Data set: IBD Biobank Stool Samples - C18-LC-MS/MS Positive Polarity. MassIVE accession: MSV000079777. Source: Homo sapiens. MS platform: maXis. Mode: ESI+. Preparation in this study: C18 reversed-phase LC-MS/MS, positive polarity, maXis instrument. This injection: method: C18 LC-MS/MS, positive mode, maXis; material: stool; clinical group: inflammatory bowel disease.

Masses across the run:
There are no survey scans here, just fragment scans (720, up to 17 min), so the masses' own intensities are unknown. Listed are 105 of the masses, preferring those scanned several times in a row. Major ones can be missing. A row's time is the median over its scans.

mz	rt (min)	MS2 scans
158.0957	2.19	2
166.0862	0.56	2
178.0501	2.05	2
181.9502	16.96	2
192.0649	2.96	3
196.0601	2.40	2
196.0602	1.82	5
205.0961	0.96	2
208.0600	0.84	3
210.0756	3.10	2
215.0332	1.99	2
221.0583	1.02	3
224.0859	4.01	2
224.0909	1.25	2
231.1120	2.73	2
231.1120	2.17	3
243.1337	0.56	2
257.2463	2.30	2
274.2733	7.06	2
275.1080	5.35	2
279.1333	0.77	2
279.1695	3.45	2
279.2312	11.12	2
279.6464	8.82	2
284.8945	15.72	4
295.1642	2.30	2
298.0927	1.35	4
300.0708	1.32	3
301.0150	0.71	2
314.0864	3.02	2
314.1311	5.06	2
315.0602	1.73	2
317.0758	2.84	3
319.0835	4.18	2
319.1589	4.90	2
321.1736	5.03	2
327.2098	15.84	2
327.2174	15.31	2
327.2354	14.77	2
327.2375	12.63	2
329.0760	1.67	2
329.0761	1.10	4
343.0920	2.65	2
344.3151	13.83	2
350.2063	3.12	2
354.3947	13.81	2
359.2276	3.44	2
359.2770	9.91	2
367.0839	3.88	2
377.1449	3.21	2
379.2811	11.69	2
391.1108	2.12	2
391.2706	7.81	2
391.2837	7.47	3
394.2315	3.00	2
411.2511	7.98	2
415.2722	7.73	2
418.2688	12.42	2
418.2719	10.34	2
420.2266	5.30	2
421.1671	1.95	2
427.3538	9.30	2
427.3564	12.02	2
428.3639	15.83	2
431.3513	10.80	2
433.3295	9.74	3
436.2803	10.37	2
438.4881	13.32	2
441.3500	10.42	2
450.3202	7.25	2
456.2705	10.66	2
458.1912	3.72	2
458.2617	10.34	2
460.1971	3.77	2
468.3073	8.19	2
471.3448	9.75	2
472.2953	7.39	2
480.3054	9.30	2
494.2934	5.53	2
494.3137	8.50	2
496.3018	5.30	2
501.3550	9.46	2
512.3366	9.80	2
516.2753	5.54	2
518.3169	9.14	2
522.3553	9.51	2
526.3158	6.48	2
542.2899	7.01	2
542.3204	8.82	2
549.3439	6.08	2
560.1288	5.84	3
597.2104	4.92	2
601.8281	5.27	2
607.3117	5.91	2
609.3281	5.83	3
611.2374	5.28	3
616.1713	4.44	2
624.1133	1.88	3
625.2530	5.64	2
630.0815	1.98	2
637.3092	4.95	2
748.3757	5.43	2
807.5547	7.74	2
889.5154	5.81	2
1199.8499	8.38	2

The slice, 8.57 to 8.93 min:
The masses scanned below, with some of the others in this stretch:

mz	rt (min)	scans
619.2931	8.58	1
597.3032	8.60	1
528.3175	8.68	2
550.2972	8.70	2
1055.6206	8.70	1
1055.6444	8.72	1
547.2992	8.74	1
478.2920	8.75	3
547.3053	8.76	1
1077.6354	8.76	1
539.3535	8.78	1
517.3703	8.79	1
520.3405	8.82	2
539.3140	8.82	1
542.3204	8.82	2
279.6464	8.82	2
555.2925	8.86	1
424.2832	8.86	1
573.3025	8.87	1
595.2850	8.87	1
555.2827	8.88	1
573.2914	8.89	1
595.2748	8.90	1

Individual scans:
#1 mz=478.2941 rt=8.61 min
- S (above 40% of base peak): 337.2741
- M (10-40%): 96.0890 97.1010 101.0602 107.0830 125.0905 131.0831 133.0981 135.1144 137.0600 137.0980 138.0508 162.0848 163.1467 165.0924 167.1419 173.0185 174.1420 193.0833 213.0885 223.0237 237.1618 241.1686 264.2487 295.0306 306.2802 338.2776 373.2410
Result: lysophosphatidylethanolamine; LPE 18:2; C23H44NO7P; [M+H]+.
Fragment ions: 97.1010 = C7H13+ | 101.0602 = C5H9O2+ | 137.0600 = C8H9O2+ | 163.1467 = C12H19+ | 167.1419 = C11H19O+ | 213.0885 = C7H18O5P+ | 306.2802 = C20H36NO+ | 337.2741 = C21H37O3+

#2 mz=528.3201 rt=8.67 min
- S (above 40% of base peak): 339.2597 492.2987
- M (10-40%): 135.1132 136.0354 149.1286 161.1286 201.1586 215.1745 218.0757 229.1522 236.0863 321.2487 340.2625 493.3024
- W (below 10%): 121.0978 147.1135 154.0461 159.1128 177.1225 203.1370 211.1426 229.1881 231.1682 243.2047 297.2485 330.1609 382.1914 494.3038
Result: Precursor loses 2 H2O to 492.2987. No confident formula. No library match.

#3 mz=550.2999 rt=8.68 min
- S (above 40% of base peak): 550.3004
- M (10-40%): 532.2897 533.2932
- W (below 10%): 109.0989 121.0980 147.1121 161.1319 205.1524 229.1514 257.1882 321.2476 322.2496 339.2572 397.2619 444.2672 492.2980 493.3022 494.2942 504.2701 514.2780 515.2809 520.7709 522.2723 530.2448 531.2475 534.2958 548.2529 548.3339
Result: Precursor loses H2O to 532.2897. Low-mass fragments fit 161.1319 C12H17+. No confident formula. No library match.

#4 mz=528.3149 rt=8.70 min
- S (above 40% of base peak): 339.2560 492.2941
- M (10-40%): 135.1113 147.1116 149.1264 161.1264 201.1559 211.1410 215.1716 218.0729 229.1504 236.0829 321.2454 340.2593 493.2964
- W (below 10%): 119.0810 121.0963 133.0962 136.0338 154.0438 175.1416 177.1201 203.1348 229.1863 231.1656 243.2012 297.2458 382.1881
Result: Precursor loses 2 H2O to 492.2941. Low-mass fragments fit 147.1116 C6H15N2O2+, 135.1113 C5H15N2O2+, 133.0962 C5H13N2O2+, 121.0963 C4H13N2O2+. No confident formula. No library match.

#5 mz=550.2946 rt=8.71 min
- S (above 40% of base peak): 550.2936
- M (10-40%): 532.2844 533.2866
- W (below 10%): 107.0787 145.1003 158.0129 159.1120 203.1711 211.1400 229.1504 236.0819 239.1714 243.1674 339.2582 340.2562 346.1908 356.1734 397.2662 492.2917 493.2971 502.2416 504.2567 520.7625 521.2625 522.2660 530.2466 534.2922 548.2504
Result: Precursor loses H2O to 532.2844. Low-mass fragments fit 145.1003 C11H13+. No confident formula. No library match.

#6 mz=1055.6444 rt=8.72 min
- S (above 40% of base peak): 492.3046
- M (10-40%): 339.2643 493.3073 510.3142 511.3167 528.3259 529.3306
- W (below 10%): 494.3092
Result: Composition C62H91N2O12+; not identified further. Estimated probability 0.92.
Fragment ions: 510.3142 = C38H40N+

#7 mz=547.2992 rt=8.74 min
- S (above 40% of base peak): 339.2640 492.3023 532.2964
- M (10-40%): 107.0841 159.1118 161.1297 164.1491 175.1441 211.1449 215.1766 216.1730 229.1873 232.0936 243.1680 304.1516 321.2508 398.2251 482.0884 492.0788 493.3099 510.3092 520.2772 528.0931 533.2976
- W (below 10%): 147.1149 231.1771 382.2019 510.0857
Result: No confident formula. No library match.

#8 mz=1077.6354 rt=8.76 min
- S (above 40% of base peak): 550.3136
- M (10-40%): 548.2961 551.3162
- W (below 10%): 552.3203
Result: Tentative composition C62H90N2NaO12+. Much of the strong signal is not assigned to this ion.

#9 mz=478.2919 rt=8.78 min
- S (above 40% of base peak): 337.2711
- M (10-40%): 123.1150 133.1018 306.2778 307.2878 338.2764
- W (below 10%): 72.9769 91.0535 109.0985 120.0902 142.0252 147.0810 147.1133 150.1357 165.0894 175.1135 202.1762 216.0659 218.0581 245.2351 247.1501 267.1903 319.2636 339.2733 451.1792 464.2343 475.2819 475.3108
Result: [M+H]+ of LPE 18:2, C23H44NO7P (rule-based lipid annotation). The chain is known only by its carbons and double bonds.
Fragment ions: 91.0535 = C7H7+ | 133.1018 = C10H13+ | 142.0252 = C2H9NO4P+ | 147.0810 = C10H11O+ | 165.0894 = C10H13O2+ | 216.0659 = C12H10NO3+ | 306.2778 = C20H36NO+ | 319.2636 = C21H35O2+ | 337.2711 = C21H37O3+

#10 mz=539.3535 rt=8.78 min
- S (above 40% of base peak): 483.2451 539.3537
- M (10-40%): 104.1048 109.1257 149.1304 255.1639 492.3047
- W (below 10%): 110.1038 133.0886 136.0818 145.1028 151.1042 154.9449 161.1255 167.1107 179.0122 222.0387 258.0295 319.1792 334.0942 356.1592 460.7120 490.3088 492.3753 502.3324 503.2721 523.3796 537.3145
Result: No confident formula. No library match.

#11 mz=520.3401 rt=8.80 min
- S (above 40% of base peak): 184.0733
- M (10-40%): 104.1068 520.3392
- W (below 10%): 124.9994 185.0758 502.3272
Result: Level 3: LPC 18:2 | C26H50NO7P | [M+H]+. Double-bond position and branching are not determined.
Fragment ions: 104.1068 = C5H14NO+ | 124.9994 = C2H6O4P+ | 184.0733 = C5H15NO4P+ | 502.3272 = C26H49NO6P+ loss of H2O | 520.3392 = C26H51NO7P+ precursor

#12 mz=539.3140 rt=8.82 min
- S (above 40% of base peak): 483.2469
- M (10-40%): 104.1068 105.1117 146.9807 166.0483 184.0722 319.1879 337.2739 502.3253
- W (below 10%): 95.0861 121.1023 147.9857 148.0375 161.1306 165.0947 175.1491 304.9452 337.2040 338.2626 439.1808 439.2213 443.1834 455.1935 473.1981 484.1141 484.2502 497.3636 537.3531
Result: Low-mass fragments fit 104.1068 C5H14NO+, 95.0861 C7H11+. Commonly read as 104.1068 (choline), though other structures fit. Formula candidates: C28H47N2O6S+ 0.13. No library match.

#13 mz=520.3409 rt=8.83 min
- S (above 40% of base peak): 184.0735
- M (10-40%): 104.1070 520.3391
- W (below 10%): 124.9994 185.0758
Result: Level 3: LPC 18:2 | C26H50NO7P | [M+H]+. The chain is known only by its carbons and double bonds.
Fragment ions: 104.1070 = C5H14NO+ | 124.9994 = C2H6O4P+ | 520.3391 = C26H51NO7P+ precursor

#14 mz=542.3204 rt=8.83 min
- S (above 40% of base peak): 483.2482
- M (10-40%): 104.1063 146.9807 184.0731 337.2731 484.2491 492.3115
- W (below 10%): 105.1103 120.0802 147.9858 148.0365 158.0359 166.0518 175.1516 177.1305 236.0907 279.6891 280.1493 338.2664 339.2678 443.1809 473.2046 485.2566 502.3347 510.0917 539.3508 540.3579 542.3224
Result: Elutes with scan 11, and together they fit one molecule, C26H50NO7P, as [M+H]+ there and [M+Na]+ here. So this ion is probably C26H50NNaO7P+.
Fragment ions: 104.1063 = C5H14NO+ | 120.0802 = C8H10N+ | 146.9807 = C2H5NaO4P+ | 148.0365 = C6H7NNaO2+ | 236.0907 = C12H14NO4+ | 280.1493 = C13H23NNaO4+ | 337.2731 = C21H37O3+ | 339.2678 = C24H35O+ | 483.2482 = C23H41NaO7P+ loss of C3H9N | 542.3224 = C26H50NNaO7P+ precursor

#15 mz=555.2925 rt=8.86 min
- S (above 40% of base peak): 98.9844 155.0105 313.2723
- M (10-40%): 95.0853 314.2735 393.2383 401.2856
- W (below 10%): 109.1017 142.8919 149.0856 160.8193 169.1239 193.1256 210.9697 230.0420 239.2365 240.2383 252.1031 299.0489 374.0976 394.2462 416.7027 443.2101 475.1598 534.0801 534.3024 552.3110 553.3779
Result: Tentatively the lipid LPI 16:0 (C25H49O12P, [M+H-H2O]+). Estimated probability 0.64.
Fragment ions: 95.0853 = C7H11+ | 98.9844 = H4O4P+ | 109.1017 = C8H13+ | 155.0105 = C3H8O5P+ | 239.2365 = C16H31O+ | 313.2723 = C19H37O3+ | 393.2383 = C19H38O6P+ | 401.2856 = C22H41O6+

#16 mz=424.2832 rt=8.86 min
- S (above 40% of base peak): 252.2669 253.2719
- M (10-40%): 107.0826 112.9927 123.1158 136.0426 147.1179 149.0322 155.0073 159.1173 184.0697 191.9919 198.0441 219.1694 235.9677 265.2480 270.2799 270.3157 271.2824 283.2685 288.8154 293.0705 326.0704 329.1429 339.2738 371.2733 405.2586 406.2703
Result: Composition C20H43NO6P+; not identified further. A better scan would help confirm this.

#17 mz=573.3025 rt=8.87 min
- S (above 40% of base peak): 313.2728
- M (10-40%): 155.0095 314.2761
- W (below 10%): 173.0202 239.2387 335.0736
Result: Appears at about the same time as scan 15, and together they fit one molecule, C25H49O12P, as [M+H-H2O]+ there and [M+H]+ here. Lipid LPI 16:0 (C25H49O12P, [M+H]+); chains and positions are not fixed. Estimated probability 0.97.
Fragment ions: 155.0095 = C3H8O5P+ | 173.0202 = C3H10O6P+ | 313.2728 = C19H37O3+ | 335.0736 = C9H20O11P+

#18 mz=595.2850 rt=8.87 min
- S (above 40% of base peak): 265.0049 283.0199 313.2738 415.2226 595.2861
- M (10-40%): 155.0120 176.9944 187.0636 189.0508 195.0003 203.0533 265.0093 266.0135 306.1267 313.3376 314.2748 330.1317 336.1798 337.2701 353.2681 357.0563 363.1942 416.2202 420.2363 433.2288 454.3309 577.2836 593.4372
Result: Appears at about the same time as scan 17, and the two masses fit one molecule, C25H49O12P, as [M+H]+ there and [M+Na]+ here. Likely the lipid LPI 16:0 (C25H49O12P, [M+Na]+). This ion alone may not settle the call. Estimated probability 0.83.
Fragment ions: 313.2738 = C19H37O3+ | 353.2681 = C21H37O4+ | 363.1942 = C17H32O6P+ | 415.2226 = C19H37NaO6P+ | 433.2288 = C19H39NaO7P+ | 595.2861 = C25H49NaO12P+ precursor

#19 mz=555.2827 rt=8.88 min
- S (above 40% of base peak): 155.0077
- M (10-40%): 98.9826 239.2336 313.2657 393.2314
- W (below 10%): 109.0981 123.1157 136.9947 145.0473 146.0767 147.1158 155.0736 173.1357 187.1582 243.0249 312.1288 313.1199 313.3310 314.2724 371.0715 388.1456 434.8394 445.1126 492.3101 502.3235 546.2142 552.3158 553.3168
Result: Precursor loses C6H10O5 to 393.2314. Low-mass fragments fit 147.1158 C11H15+. No confident formula. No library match.

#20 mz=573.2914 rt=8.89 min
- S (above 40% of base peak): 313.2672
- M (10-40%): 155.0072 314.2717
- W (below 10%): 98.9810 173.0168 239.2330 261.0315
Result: Tentative composition C30H47NaO7P+. This ion alone may not settle the call.

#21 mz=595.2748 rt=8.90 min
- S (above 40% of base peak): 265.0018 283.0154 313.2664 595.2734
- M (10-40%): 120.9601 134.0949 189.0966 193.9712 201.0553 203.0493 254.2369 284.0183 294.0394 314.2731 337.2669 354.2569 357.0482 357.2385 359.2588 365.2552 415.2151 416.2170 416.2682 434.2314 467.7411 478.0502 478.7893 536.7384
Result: No confident formula. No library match.

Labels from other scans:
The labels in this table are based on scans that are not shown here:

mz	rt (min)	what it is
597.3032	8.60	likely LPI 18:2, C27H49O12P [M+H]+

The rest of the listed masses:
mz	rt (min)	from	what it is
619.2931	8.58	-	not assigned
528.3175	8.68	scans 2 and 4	not assigned
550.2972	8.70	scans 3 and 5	not assigned
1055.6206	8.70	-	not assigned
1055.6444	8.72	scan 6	C62H91N2O12+
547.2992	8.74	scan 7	not assigned
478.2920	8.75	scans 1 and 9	LPE 18:2, C23H44NO7P [M+H]+
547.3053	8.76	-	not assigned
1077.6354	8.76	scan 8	tentatively C62H90N2NaO12+ (the spectrum may be mixed)
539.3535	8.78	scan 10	not assigned
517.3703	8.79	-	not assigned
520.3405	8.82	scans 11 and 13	LPC 18:2, C26H50NO7P [M+H]+
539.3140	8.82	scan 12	not assigned
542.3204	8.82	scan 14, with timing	probably [M+Na]+ of the molecule that gives 520.3405 (LPC 18:2)
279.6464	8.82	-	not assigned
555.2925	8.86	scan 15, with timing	probably [M+H-H2O]+ of the molecule that gives 573.3025 (LPI 16:0)
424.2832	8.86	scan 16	probably C20H43NO6P+
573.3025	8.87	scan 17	LPI 16:0, C25H49O12P [M+H]+
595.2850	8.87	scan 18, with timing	probably [M+Na]+ of the molecule that gives 573.3025 (LPI 16:0)
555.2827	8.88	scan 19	not assigned
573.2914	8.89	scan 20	tentatively C30H47NaO7P+
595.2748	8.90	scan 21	not assigned

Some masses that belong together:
- At 8.82 min, 2 masses probably come from one molecule, LPC 18:2 (C26H50NO7P): 520.3405 [M+H]+ and 542.3204 [M+Na]+.
- At 8.87 min, 3 masses probably come from one molecule, LPI 16:0 (C25H49O12P): 573.3025 [M+H]+, 595.2850 [M+Na]+ and 555.2925 [M+H-H2O]+.